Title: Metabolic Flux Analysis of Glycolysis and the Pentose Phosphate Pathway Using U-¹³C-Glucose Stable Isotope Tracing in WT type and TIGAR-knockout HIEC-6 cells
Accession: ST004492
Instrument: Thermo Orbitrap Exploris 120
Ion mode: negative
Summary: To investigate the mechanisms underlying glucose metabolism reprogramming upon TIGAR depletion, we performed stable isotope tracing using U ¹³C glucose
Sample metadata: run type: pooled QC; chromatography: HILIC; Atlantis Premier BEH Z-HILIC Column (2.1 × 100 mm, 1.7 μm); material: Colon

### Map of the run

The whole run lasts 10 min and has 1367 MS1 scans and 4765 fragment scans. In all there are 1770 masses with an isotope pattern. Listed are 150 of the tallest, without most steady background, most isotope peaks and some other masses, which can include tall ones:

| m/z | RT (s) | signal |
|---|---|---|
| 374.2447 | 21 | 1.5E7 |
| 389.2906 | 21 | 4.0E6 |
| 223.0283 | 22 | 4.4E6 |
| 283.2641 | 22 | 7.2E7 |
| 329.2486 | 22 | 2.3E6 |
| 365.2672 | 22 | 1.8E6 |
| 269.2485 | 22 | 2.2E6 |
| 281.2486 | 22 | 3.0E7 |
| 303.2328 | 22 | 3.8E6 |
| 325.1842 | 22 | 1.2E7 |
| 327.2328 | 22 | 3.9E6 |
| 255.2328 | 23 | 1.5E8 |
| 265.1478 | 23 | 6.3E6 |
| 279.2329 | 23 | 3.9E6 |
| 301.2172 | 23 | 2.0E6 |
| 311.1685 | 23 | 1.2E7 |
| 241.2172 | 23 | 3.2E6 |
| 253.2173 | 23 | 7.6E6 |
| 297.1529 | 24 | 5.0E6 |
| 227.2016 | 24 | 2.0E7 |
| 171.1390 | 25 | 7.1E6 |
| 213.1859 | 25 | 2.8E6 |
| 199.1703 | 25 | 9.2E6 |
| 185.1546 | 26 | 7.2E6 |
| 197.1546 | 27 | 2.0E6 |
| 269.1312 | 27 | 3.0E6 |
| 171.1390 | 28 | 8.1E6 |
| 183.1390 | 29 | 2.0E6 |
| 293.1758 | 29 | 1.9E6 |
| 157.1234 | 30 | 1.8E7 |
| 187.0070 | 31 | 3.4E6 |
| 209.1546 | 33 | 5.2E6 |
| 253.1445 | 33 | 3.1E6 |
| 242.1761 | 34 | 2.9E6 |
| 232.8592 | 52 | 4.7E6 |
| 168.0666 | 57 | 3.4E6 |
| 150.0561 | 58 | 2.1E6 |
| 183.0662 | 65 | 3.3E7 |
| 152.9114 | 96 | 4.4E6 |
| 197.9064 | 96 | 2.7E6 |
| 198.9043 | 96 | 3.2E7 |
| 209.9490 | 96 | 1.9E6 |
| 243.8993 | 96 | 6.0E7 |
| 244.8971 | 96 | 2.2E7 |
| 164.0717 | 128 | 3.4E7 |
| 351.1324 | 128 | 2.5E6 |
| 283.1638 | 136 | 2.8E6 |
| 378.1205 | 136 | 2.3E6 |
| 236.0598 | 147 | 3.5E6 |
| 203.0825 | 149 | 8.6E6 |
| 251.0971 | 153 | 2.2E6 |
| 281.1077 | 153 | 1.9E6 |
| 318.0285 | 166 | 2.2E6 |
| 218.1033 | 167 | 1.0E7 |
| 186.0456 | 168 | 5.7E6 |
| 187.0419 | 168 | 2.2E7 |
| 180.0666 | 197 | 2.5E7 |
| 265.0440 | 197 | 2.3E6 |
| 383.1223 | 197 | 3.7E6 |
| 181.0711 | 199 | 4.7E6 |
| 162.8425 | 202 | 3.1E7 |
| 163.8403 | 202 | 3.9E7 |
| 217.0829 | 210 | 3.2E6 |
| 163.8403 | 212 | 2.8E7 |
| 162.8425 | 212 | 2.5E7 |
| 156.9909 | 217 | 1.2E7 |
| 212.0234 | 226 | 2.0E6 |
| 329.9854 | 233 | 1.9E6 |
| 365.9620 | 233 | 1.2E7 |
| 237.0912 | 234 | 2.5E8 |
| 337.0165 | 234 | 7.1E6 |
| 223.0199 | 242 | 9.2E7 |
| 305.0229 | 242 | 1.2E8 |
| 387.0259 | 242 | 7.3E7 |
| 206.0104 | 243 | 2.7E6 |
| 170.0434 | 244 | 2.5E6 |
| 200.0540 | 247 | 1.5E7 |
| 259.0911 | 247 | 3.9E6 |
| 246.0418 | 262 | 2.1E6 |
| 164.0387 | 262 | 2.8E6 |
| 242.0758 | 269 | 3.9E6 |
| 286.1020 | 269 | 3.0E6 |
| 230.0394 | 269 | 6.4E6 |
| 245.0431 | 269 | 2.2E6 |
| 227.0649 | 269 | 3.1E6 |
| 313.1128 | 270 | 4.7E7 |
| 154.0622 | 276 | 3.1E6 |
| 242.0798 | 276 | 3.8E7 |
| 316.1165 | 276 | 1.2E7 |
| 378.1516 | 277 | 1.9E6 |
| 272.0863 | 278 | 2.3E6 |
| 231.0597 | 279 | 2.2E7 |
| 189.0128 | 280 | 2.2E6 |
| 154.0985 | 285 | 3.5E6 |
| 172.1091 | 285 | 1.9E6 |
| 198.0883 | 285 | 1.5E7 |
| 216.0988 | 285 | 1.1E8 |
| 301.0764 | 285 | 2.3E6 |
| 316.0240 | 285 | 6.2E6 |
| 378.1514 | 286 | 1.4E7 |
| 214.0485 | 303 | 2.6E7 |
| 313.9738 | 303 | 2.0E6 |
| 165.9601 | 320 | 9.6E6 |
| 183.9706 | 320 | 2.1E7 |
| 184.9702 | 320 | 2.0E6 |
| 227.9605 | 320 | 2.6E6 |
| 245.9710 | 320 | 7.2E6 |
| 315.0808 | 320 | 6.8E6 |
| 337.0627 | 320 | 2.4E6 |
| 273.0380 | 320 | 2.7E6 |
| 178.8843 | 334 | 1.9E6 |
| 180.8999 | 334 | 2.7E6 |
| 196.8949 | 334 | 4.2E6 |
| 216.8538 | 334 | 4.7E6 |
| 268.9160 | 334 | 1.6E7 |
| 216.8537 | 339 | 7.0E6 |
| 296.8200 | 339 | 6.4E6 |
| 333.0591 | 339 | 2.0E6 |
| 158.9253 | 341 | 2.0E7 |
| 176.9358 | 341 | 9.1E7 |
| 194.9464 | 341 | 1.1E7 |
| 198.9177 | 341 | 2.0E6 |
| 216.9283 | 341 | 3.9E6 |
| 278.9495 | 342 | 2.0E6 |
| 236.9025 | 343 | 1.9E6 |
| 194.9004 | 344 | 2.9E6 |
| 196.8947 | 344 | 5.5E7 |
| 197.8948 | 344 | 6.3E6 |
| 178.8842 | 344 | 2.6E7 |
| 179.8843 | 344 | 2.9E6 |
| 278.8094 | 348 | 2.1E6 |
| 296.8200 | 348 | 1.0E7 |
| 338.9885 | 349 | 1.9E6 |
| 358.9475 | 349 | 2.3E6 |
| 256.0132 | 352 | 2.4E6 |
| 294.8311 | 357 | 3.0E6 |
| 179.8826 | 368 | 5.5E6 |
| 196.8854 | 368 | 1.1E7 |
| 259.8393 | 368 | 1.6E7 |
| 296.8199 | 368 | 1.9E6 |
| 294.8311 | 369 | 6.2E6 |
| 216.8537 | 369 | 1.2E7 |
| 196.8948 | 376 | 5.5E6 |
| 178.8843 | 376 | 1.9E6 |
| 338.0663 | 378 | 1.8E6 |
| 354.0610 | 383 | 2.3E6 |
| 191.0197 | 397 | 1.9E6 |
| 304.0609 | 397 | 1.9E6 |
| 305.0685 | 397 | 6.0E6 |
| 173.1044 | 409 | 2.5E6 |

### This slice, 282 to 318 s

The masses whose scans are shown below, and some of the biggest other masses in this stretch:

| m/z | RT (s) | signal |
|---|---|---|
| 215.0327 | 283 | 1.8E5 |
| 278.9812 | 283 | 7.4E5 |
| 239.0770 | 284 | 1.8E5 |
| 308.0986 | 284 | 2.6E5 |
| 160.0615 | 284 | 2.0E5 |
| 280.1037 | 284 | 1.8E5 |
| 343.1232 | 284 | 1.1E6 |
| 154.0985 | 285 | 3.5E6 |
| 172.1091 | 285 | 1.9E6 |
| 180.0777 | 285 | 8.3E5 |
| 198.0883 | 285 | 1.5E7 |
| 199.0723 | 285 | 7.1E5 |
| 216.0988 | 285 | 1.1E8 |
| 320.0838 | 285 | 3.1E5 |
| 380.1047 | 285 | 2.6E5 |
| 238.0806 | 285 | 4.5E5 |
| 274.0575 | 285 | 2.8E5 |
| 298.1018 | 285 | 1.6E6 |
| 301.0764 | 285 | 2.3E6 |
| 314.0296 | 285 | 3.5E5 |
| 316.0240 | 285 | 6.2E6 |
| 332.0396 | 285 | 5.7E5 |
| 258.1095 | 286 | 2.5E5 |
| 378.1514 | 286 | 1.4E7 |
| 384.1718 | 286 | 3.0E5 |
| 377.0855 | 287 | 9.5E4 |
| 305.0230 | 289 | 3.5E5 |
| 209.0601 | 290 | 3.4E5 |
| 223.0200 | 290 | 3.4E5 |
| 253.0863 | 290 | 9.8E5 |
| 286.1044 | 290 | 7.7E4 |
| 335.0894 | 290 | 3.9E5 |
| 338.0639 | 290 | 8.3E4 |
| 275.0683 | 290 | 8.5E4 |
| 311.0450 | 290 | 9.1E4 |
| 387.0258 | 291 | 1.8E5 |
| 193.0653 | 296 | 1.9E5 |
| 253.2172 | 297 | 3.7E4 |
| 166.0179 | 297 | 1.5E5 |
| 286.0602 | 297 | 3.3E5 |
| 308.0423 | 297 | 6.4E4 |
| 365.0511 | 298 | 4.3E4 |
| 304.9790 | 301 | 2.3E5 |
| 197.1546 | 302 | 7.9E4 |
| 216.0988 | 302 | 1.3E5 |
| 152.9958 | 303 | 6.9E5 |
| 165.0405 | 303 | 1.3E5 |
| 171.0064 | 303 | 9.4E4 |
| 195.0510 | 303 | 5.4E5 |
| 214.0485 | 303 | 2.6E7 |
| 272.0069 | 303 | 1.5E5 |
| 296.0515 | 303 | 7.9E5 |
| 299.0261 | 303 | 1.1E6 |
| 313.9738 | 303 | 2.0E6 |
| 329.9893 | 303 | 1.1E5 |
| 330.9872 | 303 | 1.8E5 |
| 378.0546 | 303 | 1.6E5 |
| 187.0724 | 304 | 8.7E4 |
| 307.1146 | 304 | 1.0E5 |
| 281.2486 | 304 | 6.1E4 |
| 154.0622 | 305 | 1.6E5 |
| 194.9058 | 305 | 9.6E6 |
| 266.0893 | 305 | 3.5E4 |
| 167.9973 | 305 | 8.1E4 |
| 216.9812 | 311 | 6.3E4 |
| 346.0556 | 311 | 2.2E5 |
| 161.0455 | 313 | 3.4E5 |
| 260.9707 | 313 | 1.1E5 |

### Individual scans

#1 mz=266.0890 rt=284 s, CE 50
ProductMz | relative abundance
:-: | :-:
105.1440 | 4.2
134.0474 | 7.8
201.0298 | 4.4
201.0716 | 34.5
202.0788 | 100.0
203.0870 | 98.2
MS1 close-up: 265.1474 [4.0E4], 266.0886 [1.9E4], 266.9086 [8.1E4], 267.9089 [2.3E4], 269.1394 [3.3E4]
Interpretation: Ion formula probably C10H12N5O4-. Much of the strong signal is not assigned to this ion.

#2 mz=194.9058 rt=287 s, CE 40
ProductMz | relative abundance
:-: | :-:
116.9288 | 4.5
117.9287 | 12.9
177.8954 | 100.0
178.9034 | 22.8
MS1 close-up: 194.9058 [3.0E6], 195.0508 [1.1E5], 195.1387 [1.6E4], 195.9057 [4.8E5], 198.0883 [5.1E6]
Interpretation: Reads as inorganic or metal-containing ion. Confidence 0.80.

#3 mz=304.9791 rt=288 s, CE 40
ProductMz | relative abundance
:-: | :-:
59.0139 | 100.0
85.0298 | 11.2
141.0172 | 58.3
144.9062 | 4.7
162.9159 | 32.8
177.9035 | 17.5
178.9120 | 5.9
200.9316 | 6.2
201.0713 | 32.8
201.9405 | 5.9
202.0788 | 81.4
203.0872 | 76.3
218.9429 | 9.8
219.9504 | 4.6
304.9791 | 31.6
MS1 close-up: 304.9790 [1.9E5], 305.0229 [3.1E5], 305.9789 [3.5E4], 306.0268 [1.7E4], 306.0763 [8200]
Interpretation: Not annotated. The spectrum may be mixed.

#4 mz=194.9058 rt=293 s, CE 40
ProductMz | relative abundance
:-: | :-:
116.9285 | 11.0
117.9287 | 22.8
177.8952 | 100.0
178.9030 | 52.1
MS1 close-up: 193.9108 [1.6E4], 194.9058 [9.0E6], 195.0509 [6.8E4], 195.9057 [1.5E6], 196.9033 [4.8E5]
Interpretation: Reads as inorganic or metal-containing ion. Confidence 0.80.

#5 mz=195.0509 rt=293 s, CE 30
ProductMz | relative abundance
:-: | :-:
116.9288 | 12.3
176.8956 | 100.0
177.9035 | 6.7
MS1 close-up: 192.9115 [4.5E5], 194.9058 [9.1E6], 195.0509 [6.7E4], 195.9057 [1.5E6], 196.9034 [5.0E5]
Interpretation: Ion formula probably C6H11O7-. The spectrum may be mixed.

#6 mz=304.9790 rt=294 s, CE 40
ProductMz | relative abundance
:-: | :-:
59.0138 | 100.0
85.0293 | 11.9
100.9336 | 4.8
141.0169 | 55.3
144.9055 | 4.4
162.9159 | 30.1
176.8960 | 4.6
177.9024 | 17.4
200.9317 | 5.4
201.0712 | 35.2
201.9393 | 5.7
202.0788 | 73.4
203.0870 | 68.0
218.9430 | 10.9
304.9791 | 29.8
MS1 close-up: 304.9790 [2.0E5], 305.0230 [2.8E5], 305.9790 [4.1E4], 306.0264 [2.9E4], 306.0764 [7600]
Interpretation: Unknown. The spectrum may be mixed.

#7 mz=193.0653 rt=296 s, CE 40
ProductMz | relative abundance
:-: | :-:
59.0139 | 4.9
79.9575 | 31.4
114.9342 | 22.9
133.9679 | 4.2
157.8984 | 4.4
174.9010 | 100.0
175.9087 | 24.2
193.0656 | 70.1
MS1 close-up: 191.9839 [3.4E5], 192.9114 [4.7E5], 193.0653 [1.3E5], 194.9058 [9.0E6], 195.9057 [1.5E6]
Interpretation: Ion formula probably C6H13N2O3S-. This ion alone may not settle the call. The spectrum may be mixed.

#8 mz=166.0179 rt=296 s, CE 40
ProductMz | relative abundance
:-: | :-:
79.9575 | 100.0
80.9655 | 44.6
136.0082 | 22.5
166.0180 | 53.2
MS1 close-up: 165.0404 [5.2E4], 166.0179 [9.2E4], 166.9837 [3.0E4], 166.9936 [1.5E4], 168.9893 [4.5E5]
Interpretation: Tentatively 2-(2-oxoethylamino)ethanesulfonic acid, O=CCNCCS(=O)(=O)O (C4H9NO4S, [M-H]-). Confidence 0.61. Class: Organic sulfonic acids and derivatives.
Peak formulas, by exact mass: 166.0180 precursor; 136.0082 C3H6NO3S- (loss of CH2O); 80.9655 HO3S- (loss of C4H7NO)
Ranked candidates for C4H9NO4S [M-H]-: 2-(2-oxoethylamino)ethanesulfonic acid, O=CCNCCS(=O)(=O)O 0.61; 3-amino-4-oxobutane-1-sulfonic acid, NC(C=O)CCS(=O)(=O)O 0.12; not listed 0.27

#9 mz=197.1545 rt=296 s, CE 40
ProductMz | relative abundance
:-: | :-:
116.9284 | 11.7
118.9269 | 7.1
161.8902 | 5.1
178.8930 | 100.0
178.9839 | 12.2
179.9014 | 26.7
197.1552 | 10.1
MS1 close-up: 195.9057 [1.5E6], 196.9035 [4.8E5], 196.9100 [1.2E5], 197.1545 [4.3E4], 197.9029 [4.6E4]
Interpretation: Ion formula probably C12H21O2-. The spectrum may be mixed.

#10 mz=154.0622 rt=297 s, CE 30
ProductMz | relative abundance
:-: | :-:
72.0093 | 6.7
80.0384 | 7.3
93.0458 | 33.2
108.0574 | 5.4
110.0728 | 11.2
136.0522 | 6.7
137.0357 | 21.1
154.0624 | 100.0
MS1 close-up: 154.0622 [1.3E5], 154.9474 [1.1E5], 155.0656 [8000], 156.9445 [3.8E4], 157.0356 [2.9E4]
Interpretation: [M-H]-, C6H9N3O2, NC(Cc1c[nH]cn1)C(=O)O, histidine [level 2]. Compound class: Organic acids and derivatives > Carboxylic acids and derivatives.
Peak formulas, by exact mass: 154.0624 precursor; 137.0357 C6H5N2O2- (loss of NH3); 136.0522 C6H6N3O- (loss of H2O); 110.0728 C5H8N3- (loss of CO2); 108.0574 C5H6N3- (loss of CH2O2); 93.0458 C5H5N2- (loss of CH3NO2); 80.0384 C4H4N2-•; 72.0093 C2H2NO2- (loss of C4H6N2)

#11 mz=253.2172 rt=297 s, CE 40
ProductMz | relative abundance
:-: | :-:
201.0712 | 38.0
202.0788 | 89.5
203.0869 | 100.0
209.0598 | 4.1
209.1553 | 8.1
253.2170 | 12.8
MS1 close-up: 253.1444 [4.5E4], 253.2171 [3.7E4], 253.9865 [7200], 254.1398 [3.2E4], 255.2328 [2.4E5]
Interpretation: C16H29O2-; most likely C16H30O2 as [M-H]-. No structure assigned. Much of the strong signal is not assigned to this ion. The spectrum may be mixed.

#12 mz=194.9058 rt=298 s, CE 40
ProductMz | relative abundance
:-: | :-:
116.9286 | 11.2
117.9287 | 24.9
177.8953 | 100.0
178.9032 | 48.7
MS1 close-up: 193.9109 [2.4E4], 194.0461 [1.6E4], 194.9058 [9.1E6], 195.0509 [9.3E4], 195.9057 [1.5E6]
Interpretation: Reads as inorganic or metal-containing ion. Confidence 0.80.

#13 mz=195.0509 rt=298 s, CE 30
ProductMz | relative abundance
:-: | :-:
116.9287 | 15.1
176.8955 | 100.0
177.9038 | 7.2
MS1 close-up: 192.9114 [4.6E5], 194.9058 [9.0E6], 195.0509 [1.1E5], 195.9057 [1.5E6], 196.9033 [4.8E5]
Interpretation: Ion formula probably C6H11O7-. The spectrum may be mixed.

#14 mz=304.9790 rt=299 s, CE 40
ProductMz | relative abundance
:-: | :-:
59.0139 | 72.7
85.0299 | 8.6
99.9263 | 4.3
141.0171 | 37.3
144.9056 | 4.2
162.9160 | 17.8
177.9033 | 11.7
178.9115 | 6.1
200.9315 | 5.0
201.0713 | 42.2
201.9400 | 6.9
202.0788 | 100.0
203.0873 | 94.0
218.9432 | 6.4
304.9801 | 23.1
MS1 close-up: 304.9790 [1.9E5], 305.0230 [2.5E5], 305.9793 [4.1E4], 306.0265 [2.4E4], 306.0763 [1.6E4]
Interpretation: Unassigned. The spectrum may be mixed.

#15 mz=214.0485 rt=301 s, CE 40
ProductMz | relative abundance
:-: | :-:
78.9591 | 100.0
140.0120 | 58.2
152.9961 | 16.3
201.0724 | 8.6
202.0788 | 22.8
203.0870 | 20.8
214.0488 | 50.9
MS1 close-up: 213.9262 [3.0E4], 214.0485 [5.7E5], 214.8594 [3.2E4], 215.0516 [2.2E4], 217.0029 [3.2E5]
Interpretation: Composition C5H13NO6P-; not identified further. Confidence 0.99.
Peak formulas, by exact mass: 214.0488 precursor; 152.9961 C3H6O5P- (loss of C2H7NO); 140.0120 C2H7NO4P- (loss of C3H6O2); 78.9591 O3P-

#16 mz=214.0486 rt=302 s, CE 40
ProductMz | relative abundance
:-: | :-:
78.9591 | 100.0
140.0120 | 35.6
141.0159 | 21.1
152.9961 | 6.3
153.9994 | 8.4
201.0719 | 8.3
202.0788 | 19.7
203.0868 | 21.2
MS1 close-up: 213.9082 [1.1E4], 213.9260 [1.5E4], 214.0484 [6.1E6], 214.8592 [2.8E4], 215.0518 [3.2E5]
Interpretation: Composition C5H13NO6P-; not identified further. Confidence 0.99.
Peak formulas, by exact mass: 152.9961 C3H6O5P- (loss of C2H7NO); 140.0120 C2H7NO4P- (loss of C3H6O2); 78.9591 O3P-

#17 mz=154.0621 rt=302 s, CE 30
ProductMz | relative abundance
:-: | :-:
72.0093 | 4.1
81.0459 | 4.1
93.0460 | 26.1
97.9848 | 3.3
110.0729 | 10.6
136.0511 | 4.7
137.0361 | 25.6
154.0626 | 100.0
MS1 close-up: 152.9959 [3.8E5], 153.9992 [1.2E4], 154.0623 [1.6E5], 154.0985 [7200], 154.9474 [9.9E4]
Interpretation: Level 2: histidine | C6H9N3O2 | [M-H]- | NC(Cc1c[nH]cn1)C(=O)O A positional isomer or stereoisomer could give the same spectrum. Belongs to Organic acids and derivatives > Carboxylic acids and derivatives.
Peak formulas, by exact mass: 154.0626 precursor; 137.0361 C6H5N2O2- (loss of NH3); 136.0511 C6H6N3O- (loss of H2O); 110.0729 C5H8N3- (loss of CO2); 93.0460 C5H5N2- (loss of CH3NO2); 81.0459 C4H5N2- (piece *Cc1c[nH]cn1); 72.0093 C2H2NO2- (loss of C4H6N2)

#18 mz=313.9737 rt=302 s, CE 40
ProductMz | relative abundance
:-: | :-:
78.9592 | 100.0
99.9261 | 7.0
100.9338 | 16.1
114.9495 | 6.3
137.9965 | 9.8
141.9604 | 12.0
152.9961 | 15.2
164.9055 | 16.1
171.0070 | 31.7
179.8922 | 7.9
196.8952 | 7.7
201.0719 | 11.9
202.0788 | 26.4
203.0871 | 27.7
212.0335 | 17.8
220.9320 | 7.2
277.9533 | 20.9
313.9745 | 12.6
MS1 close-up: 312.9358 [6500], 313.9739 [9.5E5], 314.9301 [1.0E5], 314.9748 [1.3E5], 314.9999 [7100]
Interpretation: Reads as inorganic or metal-containing ion. Confidence 0.80.

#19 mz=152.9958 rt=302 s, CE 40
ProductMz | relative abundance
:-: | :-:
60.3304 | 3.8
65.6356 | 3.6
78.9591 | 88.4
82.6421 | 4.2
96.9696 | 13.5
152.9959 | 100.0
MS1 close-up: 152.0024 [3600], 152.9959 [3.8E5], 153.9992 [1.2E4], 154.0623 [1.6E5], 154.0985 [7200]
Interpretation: Elutes with scan 15, which has this ion among its fragments, so it may be a piece formed before the scan. From this scan alone: Composition C3H6O5P-; not identified further. Confidence 0.99. Class: Organic phosphoric acids and derivatives.
Peak formulas, by exact mass: 152.9959 precursor; 96.9696 H2O4P- (loss of C3H4O); 78.9591 O3P- (loss of C3H6O2)

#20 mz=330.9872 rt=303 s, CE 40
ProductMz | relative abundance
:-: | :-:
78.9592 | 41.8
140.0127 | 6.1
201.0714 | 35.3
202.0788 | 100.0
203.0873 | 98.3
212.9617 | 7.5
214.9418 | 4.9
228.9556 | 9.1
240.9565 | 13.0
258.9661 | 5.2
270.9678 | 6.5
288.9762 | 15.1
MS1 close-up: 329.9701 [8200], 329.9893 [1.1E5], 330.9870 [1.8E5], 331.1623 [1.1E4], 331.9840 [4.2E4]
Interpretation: Reads as inorganic or metal-containing ion. Confidence 0.80.

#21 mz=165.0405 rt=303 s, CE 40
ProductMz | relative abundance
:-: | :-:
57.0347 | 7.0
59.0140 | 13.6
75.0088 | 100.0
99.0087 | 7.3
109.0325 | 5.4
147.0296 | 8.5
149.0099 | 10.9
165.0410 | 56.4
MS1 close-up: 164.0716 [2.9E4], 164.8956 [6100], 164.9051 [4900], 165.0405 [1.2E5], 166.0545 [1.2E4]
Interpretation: Likely Xylonic acid, O=C(O)C(O)C(O)C(O)CO (C5H10O6, [M-H]-). Confidence 0.74. Class: Organooxygen compounds.
Peak formulas, by exact mass: 165.0410 precursor; 149.0099 C4H5O6- (loss of CH4); 147.0296 C5H7O5- (loss of H2O); 99.0087 C4H3O3-; 75.0088 C2H3O3- (loss of C3H6O3); 59.0140 C2H3O2- acetate or sugar cross-ring ion; 57.0347 C3H5O-
Ranked candidates for C5H10O6 [M-H]-: Xylonic acid, O=C(O)C(O)C(O)C(O)CO 0.74; not listed 0.26

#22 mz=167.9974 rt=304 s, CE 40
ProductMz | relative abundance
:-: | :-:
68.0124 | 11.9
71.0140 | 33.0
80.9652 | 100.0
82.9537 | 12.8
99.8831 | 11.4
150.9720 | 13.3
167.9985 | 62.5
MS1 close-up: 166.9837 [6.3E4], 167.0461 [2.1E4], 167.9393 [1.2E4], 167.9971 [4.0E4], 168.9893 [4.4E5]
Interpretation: Likely cysteic acid, NC(CS(=O)(=O)O)C(=O)O (C3H7NO5S, [M-H]-). Confidence 0.78. Class: Carboxylic acids and derivatives.
Peak formulas, by exact mass: 167.9985 precursor; 80.9652 HO3S- (loss of C3H5NO2); 71.0140 C3H3O2- (loss of H3NO3S)
Ranked candidates for C3H7NO5S [M-H]-: cysteic acid, NC(CS(=O)(=O)O)C(=O)O 0.78; not listed 0.22

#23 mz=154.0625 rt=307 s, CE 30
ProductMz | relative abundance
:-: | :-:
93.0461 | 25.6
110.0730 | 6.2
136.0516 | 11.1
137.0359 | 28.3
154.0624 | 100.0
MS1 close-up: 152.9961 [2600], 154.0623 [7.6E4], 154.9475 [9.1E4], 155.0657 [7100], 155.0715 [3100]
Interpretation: Composition C6H8N3O2-; not identified further. Confidence 1.00. Class: Carboxylic acids and derivatives.
Peak formulas, by exact mass: 154.0624 precursor; 137.0359 C6H5N2O2- (loss of NH3); 136.0516 C6H6N3O- (loss of H2O); 110.0730 C5H8N3- (loss of CO2); 93.0461 C5H5N2- (loss of CH3NO2)

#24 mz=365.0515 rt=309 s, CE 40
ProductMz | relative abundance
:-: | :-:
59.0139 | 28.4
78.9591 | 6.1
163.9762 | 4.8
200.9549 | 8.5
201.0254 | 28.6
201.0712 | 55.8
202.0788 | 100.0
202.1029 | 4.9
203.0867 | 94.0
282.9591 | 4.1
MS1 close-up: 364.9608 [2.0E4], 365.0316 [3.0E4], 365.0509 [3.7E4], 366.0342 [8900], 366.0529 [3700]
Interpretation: Formula candidates: C19H16Cl2FO2- 0.30; C17H12ClF2N2O3- 0.27. The spectrum may be mixed.

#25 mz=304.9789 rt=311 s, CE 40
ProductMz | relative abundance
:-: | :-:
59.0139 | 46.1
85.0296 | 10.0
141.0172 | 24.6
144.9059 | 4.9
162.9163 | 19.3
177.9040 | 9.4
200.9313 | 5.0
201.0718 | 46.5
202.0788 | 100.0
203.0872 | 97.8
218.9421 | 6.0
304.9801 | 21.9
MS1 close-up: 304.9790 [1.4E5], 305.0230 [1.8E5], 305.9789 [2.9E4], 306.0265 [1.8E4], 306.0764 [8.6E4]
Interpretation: Unassigned. The spectrum may be mixed.

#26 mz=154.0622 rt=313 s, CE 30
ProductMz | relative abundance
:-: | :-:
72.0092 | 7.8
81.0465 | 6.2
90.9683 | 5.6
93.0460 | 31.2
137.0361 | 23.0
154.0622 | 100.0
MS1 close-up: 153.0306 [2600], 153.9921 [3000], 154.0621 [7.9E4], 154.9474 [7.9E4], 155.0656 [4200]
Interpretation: Composition C6H8N3O2-; not identified further. Confidence 1.00. Class: Carboxylic acids and derivatives.
Peak formulas, by exact mass: 154.0622 precursor; 137.0361 C6H5N2O2- (loss of NH3); 93.0460 C5H5N2- (loss of CH3NO2); 81.0465 C4H5N2- (loss of C2H3NO2); 72.0092 C2H2NO2- (loss of C4H6N2)

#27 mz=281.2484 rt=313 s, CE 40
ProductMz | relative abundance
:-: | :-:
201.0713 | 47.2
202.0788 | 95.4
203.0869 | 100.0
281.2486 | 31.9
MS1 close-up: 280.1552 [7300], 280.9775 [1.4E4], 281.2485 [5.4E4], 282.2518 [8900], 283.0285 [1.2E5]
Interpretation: Composition C18H33O2-; not identified further. Much of the strong signal is not assigned to this ion.

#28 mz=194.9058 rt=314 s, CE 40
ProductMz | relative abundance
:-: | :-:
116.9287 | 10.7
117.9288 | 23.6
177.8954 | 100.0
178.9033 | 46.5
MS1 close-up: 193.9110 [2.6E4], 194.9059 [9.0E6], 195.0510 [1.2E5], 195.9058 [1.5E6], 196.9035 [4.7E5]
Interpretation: Reads as inorganic or metal-containing ion. Confidence 0.80.

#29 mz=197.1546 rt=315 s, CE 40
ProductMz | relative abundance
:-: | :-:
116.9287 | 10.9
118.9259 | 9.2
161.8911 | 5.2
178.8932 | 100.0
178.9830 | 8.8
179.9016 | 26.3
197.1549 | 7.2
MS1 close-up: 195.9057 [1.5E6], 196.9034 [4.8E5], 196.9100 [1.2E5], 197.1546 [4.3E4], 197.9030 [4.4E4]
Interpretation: Ion formula probably C12H21O2-. The spectrum may be mixed.

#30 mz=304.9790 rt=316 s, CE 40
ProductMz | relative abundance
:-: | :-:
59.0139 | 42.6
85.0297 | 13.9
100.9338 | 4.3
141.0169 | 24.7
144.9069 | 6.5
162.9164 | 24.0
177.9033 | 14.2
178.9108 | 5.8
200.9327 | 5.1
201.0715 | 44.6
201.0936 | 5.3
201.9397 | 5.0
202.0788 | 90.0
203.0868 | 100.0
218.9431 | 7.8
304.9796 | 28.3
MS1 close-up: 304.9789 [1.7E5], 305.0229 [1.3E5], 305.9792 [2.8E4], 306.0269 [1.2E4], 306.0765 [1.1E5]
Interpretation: No annotation.

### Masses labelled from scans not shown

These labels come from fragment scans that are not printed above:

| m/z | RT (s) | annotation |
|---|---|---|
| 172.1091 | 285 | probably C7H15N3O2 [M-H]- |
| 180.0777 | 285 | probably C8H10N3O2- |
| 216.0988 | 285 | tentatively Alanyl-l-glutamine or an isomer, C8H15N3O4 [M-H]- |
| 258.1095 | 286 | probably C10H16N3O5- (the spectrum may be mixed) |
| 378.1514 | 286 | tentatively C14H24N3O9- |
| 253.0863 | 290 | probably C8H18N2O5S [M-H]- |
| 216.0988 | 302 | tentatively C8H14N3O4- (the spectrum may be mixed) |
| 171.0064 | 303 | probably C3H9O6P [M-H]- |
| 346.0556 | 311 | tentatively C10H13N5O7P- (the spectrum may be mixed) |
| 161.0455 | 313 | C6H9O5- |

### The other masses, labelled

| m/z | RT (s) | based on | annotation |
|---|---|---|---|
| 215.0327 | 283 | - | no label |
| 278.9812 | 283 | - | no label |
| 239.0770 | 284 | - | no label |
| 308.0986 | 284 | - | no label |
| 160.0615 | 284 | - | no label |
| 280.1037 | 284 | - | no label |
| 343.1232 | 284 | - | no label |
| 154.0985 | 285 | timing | probably [M-H-H2O]- of the molecule that gives 172.1091 (C7H15N3O2) |
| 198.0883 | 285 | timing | probably [M-H-H2O]- of the molecule that gives 216.0988 (tentatively Alanyl-l-glutamine or an isomer) |
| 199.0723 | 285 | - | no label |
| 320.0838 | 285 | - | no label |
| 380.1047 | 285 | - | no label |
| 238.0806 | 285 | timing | probably [M+Na-2H]- of the molecule that gives 216.0988 (tentatively Alanyl-l-glutamine or an isomer) |
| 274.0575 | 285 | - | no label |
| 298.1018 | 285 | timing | probably [M-H+CH3COONa]- of the molecule that gives 216.0988 (tentatively Alanyl-l-glutamine or an isomer) |
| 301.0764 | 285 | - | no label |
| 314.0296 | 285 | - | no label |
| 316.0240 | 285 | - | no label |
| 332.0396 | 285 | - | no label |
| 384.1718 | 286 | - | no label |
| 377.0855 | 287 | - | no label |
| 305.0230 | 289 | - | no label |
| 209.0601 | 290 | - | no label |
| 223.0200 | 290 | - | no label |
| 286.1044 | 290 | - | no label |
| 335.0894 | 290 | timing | probably [M-H+CH3COONa]- of the molecule that gives 253.0863 (C8H18N2O5S) |
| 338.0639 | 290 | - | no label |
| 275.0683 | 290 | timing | probably [M+Na-2H]- of the molecule that gives 253.0863 (C8H18N2O5S) |
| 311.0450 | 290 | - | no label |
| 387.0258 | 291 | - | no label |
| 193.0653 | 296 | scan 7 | tentatively C6H13N2O3S- (the spectrum may be mixed) |
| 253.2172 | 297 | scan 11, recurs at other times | probably C16H30O2 [M-H]- (the spectrum may be mixed) (perhaps background, or a peak's tail) |
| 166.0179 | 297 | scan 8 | tentatively 2-(2-oxoethylamino)ethanesulfonic acid, C4H9NO4S [M-H]- |
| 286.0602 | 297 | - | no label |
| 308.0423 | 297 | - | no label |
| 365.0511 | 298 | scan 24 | no label |
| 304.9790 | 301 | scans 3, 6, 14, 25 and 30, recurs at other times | no label (perhaps background, or a peak's tail) |
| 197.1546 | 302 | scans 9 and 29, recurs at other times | tentatively C12H21O2- (the spectrum may be mixed) (perhaps background, or a peak's tail) |
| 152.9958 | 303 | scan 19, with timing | C3H6O5P-, probably an in-source fragment of the molecule that gives 214.0485 (C5H13NO6P-) |
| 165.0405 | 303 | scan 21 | likely Xylonic acid, C5H10O6 [M-H]- |
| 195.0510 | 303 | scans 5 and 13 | tentatively C6H11O7- (the spectrum may be mixed) |
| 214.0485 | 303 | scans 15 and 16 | C5H13NO6P- |
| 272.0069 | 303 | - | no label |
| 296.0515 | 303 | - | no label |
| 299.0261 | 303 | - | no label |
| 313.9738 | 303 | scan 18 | probably an inorganic or metal-containing ion |
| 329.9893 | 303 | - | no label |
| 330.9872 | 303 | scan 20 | probably an inorganic or metal-containing ion |
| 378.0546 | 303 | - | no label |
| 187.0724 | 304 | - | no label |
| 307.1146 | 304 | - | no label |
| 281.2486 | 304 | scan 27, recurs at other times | probably C18H33O2- (the spectrum may be mixed) (perhaps background, or a peak's tail) |
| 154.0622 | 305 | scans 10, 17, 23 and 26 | putatively histidine, C6H9N3O2 [M-H]- |
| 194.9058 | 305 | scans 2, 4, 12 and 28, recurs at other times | probably an inorganic or metal-containing ion (perhaps background, or a peak's tail) |
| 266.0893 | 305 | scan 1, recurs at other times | tentatively C10H12N5O4- (the spectrum may be mixed) (perhaps background, or a peak's tail) |
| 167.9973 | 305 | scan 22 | likely cysteic acid, C3H7NO5S [M-H]- |
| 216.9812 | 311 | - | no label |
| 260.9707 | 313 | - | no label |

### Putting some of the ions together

- At 285 s, 4 masses probably come from one molecule, tentatively Alanyl-l-glutamine or an isomer (C8H15N3O4): 216.0988 [M-H]-, 238.0806 [M+Na-2H]-, 298.1018 [M-H+CH3COONa]- and 198.0883 [M-H-H2O]-.
- At 285 s, 2 masses probably come from one molecule, C7H15N3O2: 172.1091 [M-H]- and 154.0985 [M-H-H2O]-.
- At 290 s, 3 masses probably come from one molecule, C8H18N2O5S: 253.0863 [M-H]-, 275.0683 [M+Na-2H]- and 335.0894 [M-H+CH3COONa]-.